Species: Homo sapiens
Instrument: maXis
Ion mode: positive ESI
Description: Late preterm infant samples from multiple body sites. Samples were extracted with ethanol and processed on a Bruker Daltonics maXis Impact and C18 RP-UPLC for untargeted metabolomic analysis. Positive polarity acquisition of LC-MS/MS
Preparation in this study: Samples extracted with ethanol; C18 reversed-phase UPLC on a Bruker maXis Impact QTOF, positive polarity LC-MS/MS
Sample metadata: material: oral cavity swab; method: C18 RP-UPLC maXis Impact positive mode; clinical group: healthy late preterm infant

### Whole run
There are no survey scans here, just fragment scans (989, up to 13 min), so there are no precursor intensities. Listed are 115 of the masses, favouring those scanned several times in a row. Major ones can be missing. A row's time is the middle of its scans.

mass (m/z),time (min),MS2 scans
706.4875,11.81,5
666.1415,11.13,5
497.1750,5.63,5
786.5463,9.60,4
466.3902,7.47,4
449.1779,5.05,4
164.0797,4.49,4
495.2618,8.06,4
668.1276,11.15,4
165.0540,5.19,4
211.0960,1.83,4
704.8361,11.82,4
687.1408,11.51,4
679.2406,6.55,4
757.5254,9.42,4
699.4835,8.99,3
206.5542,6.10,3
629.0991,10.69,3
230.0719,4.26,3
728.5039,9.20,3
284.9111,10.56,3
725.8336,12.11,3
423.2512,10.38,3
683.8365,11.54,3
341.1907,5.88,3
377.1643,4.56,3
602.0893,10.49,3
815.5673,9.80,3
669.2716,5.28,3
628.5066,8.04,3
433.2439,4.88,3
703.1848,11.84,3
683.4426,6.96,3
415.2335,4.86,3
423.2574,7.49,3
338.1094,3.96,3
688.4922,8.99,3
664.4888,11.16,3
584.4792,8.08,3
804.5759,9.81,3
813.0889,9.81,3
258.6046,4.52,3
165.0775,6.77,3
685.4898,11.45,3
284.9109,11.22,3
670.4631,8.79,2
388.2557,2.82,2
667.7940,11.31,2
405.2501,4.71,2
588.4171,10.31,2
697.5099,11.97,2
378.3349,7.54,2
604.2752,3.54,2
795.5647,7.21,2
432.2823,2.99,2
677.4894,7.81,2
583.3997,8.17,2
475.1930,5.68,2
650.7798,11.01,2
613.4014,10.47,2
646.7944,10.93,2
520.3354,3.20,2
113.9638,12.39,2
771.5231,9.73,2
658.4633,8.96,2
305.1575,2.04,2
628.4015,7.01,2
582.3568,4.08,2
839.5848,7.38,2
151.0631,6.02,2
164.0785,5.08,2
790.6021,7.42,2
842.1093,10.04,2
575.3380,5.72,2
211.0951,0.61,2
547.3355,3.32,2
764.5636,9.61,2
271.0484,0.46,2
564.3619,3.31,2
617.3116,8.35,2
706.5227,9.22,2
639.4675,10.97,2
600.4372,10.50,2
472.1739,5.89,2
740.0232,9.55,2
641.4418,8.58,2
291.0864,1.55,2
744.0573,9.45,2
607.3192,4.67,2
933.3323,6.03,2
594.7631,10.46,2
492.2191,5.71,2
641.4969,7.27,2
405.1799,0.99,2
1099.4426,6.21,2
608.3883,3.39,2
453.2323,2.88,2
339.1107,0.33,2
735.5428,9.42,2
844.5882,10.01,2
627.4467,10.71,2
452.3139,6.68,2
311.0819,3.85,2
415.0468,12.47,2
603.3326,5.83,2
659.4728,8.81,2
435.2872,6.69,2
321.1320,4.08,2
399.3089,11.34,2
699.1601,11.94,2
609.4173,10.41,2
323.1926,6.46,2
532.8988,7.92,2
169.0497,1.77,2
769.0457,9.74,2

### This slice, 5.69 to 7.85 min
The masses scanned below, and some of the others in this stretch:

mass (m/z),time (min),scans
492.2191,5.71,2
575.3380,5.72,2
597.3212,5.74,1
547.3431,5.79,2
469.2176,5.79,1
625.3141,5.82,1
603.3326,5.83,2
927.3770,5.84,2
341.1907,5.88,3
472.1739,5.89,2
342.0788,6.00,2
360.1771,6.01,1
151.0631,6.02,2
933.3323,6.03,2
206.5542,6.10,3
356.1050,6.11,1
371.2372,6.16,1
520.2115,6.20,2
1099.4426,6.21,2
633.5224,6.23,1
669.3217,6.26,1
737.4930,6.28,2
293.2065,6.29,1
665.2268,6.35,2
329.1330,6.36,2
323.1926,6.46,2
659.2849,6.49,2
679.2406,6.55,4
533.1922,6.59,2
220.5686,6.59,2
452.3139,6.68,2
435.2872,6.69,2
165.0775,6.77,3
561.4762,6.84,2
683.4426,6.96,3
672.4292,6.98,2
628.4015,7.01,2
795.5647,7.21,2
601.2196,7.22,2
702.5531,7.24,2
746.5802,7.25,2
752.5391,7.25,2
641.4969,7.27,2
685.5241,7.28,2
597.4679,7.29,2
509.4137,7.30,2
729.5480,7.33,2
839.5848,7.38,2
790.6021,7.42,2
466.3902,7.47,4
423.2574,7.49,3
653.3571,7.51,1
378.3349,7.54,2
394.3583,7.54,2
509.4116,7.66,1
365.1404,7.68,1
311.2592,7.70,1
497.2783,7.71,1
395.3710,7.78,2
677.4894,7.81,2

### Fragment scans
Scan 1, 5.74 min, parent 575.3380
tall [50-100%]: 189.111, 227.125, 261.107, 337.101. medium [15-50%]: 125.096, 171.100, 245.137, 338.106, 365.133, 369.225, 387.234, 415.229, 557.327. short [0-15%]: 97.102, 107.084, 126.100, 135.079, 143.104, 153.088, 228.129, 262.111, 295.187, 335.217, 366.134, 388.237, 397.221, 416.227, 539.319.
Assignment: Tentative composition C29H51O11+. Some main peaks are unassigned, so the spectrum may be mixed.

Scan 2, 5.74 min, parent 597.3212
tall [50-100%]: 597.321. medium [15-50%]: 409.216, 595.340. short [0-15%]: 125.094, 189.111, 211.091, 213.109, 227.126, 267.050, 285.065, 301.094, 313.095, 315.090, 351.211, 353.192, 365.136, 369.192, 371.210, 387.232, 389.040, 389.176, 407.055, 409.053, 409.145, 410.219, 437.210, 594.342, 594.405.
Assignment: Tentative composition C29H50NaO11+.
Fragment ions: m/z 597.321 precursor; m/z 409.216 C20H34NaO7+ (loss of C9H16O4); m/z 409.145 C18H26NaO9+ (loss of C11H24O2); m/z 389.176 C16H30NaO9+; m/z 387.232 C18H36NaO7+; m/z 371.210 C19H31O7+; m/z 353.192 C17H30NaO6+; m/z 351.211 C18H32NaO5+; m/z 313.095 C14H17O8+; m/z 301.094 C13H17O8+; m/z 213.109 C9H18NaO4+; m/z 189.111 C9H17O4+; m/z 125.094 C6H14NaO+

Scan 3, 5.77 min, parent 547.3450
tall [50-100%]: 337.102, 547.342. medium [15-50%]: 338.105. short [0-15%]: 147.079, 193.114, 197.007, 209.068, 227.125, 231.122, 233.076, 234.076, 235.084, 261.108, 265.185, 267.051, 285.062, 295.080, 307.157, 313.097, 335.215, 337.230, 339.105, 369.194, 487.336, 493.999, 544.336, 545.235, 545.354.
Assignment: Tentative composition C28H51O10+. A better scan would help confirm this. Some main peaks are unassigned, so the spectrum may be mixed.

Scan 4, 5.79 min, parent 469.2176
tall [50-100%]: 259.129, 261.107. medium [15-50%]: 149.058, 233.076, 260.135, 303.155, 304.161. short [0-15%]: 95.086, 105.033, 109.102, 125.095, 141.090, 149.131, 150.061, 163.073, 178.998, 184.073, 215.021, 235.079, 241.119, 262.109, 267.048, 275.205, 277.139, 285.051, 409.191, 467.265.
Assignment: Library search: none. Ranked ion formulas (unconfirmed): C22H33N2O9+, score 0.08.

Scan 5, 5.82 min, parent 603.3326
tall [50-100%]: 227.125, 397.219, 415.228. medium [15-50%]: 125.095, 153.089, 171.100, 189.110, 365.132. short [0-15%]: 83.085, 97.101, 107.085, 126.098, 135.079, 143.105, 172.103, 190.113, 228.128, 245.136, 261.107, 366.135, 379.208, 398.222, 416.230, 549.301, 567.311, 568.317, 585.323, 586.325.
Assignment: Composition C30H51O12+; not identified further. Another ion of the same compound would help confirm this. Some main peaks are unassigned, so the spectrum may be mixed.

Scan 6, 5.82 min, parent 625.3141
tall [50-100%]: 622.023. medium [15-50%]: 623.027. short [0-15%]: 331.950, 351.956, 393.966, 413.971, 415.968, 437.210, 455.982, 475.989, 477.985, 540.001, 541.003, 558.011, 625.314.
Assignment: Tentative composition C30H50NaO12+. A better scan would help confirm this. Some main peaks are unassigned, so the spectrum may be mixed.

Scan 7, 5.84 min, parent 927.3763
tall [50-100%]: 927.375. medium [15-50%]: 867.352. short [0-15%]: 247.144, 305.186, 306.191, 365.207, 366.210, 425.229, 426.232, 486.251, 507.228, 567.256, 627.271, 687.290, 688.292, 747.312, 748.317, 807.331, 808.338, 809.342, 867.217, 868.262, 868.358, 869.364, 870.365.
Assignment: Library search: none. No confident formula. Mass differences fit C2H4O2 to 867.352, C6H12O6 to 747.312.

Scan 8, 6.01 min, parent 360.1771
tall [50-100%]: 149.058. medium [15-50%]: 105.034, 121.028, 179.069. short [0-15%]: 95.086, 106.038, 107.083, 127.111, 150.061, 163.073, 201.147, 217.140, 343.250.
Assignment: Composition C20H26NO5+; not identified further. A better scan would help confirm this. Some main peaks are unassigned, so the spectrum may be mixed.

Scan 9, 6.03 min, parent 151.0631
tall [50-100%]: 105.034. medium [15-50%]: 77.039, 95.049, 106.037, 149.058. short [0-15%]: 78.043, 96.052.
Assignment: Tentative composition C6H7N4O+. A better scan would help confirm this. Some main peaks are unassigned, so the spectrum may be mixed.

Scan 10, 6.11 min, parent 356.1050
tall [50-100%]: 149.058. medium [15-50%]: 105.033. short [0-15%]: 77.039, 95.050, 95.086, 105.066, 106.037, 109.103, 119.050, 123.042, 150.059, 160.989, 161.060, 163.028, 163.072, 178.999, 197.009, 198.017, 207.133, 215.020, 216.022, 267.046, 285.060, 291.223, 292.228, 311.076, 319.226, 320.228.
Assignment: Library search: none. Ranked ion formulas (unconfirmed): C12H19N3NaO8+, score 0.08.

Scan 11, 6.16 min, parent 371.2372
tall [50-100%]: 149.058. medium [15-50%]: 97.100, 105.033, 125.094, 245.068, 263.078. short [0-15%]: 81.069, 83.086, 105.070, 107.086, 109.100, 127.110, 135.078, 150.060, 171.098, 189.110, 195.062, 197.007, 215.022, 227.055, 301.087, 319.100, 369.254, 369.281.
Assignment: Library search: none. No confident formula. Low-mass fragments fit 97.100 C7H13+, 83.086 C6H11+.

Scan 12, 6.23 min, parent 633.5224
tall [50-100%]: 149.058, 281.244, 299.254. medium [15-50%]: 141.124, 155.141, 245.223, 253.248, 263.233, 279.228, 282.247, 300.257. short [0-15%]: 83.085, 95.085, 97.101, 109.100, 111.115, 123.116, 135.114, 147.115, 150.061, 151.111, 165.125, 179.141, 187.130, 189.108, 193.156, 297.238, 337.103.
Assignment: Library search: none. No confident formula. Low-mass fragments fit 111.115 C8H15+, 97.101 C7H13+, 83.085 C6H11+.

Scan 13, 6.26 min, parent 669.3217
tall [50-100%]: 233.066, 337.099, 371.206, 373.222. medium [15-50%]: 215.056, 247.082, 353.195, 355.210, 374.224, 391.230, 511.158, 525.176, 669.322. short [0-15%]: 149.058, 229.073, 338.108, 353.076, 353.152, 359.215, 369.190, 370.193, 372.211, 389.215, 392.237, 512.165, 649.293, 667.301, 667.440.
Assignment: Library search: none. Ranked ion formulas (unconfirmed): C37H49O11+, score 0.11.

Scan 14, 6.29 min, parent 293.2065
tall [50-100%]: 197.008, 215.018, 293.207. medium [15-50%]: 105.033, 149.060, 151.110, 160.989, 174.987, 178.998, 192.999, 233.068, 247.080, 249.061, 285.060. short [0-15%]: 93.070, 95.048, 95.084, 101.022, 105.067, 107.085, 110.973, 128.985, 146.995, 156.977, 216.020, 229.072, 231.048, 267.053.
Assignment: Tentative composition C16H30NaO3+. A better scan would help confirm this. Some main peaks are unassigned, so the spectrum may be mixed.

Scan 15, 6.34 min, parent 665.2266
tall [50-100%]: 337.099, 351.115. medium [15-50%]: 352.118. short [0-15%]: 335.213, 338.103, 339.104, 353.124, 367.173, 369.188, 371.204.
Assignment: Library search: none. Ranked ion formulas (unconfirmed): C28H41O18+, score 0.28; C35H37O13+, score 0.15.

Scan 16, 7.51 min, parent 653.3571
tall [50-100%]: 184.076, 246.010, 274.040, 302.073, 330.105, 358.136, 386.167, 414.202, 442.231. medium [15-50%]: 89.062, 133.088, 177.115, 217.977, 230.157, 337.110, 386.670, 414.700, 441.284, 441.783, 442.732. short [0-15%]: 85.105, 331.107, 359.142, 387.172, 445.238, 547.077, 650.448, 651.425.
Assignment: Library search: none. No confident formula. Low-mass fragments fit 89.062 C4H9O2+.

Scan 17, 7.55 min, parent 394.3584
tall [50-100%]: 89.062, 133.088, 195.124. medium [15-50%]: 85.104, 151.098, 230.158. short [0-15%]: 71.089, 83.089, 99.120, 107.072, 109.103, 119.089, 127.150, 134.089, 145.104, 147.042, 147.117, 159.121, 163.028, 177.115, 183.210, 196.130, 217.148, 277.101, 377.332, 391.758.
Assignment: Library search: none. No confident formula. Mass differences fit NH3 to 377.332. Low-mass fragments fit 127.150 C9H19+.

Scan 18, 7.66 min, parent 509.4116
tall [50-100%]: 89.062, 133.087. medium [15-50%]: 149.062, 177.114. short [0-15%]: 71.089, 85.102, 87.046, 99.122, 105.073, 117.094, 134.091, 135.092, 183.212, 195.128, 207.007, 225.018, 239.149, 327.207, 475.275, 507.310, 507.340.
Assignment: Ion C27H57O8+, likely [M+H]+ of C27H56O8; structure open. A better scan would help confirm this.
Fragment ions: m/z 239.149 C10H23O6+; m/z 183.212 C13H27+; m/z 149.062 C9H9O2+; m/z 87.046 C4H7O2+; m/z 85.102 C6H13+
Possible structures for C27H56O8 [M+H]+ (probability): CCCCCCCCCCCCCOCCOCCOCCOCCOCCOCCOCCO 0.09; CC(C)CCCCCCCCCCOCCOCCOCCOCCOCCOCCOCCO 0.07; none of these 0.84

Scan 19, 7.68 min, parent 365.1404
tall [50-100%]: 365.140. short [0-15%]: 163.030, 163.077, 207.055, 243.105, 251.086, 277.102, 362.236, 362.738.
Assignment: Tentative composition C20H22NaO5+. A better scan would help confirm this.

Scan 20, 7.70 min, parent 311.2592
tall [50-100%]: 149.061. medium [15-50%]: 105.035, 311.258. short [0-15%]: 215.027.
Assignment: Tentative composition C19H35O3+. Another ion of the same compound would help confirm this.

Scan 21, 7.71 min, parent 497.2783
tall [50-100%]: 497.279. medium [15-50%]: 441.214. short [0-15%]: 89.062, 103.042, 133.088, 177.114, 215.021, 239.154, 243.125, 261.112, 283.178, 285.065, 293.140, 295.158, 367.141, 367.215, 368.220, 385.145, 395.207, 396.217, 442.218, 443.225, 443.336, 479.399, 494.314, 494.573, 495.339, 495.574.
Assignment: Tentative composition C24H42NaO9+. A better scan would help confirm this.
Fragment ions: m/z 497.279 precursor; m/z 441.214 C20H34NaO9+ (loss of C4H8); m/z 385.145 C16H26NaO9+ (loss of C8H16); m/z 367.215 C20H31O6+; m/z 367.141 C16H24NaO8+ (loss of C8H18O); m/z 295.158 C16H23O5+; m/z 283.178 C12H27O7+; m/z 243.125 C12H19O5+; m/z 215.021 C8H7O7+; m/z 177.114 C8H17O4+; m/z 133.088 C6H13O3+

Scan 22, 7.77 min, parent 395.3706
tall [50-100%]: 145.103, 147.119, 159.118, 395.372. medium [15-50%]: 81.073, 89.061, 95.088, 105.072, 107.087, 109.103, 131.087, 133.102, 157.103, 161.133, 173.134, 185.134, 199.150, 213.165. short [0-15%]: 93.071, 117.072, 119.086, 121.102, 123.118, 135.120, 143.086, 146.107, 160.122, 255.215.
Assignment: Ion C29H47+, likely [M+H-2H2O]+ of C29H50O2; structure open. Class: Steroids and steroid derivatives.
Fragment ions: m/z 395.372 precursor; m/z 213.165 C16H21+ (loss of C13H26); m/z 199.150 C15H19+ (loss of C14H28); m/z 185.134 C14H17+; m/z 173.134 C13H17+; m/z 161.133 C12H17+; m/z 159.118 C12H15+; m/z 157.103 C12H13+; m/z 147.119 C11H15+; m/z 145.103 C11H13+; m/z 143.086 C11H11+; m/z 133.102 C10H13+; m/z 131.087 C10H11+; m/z 123.118 C9H15+; m/z 121.102 C9H13+; m/z 119.086 C9H11+; m/z 117.072 C9H9+; m/z 109.103 C8H13+; m/z 107.087 C8H11+; m/z 105.072 C8H9+; m/z 95.088 C7H11+; m/z 93.071 C7H9+

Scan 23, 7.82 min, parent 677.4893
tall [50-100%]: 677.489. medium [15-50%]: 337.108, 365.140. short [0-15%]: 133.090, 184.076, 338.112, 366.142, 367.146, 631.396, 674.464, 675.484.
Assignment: Tentative composition C34H70NaO11+. Another ion of the same compound would help confirm this.

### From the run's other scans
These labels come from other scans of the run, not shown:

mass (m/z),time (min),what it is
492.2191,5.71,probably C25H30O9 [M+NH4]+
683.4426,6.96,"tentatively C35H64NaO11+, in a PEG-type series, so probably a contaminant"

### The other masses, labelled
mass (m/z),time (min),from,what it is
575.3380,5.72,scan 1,tentatively C29H51O11+ (the spectrum may be mixed)
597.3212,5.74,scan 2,tentatively C29H50NaO11+
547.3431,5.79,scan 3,tentatively C28H51O10+ (the spectrum may be mixed)
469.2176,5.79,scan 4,unknown
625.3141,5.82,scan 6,tentatively C30H50NaO12+ (the spectrum may be mixed)
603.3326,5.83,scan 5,probably C30H51O12+ (the spectrum may be mixed)
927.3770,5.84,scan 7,unknown
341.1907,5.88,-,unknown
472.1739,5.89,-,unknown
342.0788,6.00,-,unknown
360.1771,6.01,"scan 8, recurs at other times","probably C20H26NO5+ (the spectrum may be mixed) (perhaps background, or a peak's tail)"
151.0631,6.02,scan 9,tentatively C6H7N4O+ (the spectrum may be mixed)
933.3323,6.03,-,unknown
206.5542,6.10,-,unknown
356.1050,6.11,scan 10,unknown
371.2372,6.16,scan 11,unknown
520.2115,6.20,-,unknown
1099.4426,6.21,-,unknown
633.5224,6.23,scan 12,unknown
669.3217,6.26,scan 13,unknown
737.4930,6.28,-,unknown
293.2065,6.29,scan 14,tentatively C16H30NaO3+ (the spectrum may be mixed)
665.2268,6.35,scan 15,unknown
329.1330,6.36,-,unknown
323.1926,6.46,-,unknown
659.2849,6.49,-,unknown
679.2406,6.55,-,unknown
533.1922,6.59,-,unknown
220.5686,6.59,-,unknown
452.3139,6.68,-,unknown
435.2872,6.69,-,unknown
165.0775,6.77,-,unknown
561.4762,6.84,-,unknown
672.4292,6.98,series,"likely a PEG-type polymer or detergent, one of a series with steps of C2H4O"
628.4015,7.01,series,"likely a PEG-type polymer or detergent, one of a series with steps of C2H4O"
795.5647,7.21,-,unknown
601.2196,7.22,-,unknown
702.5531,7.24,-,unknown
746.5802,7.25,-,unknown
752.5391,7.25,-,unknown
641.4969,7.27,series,"likely a PEG-type polymer or detergent, one of a series with steps of C2H4O"
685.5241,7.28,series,"likely a PEG-type polymer or detergent, one of a series with steps of C2H4O"
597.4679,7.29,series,"likely a PEG-type polymer or detergent, one of a series with steps of C2H4O"
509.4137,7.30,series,"likely a PEG-type polymer or detergent, one of a series with steps of C2H4O"
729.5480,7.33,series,"likely a PEG-type polymer or detergent, one of a series with steps of C2H4O"
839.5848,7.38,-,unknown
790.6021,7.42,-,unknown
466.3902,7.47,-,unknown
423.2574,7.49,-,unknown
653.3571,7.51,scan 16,unknown
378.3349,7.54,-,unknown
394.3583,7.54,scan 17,unknown
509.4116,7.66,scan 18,"probably C27H56O8 [M+H]+, in a PEG-type series, so probably a contaminant"
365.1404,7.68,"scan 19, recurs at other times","tentatively C20H22NaO5+ (perhaps background, or a peak's tail)"
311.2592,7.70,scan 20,tentatively C19H35O3+
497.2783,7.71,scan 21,tentatively C24H42NaO9+
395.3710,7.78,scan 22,probably C29H50O2 [M+H-2H2O]+
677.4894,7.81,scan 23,tentatively C34H70NaO11+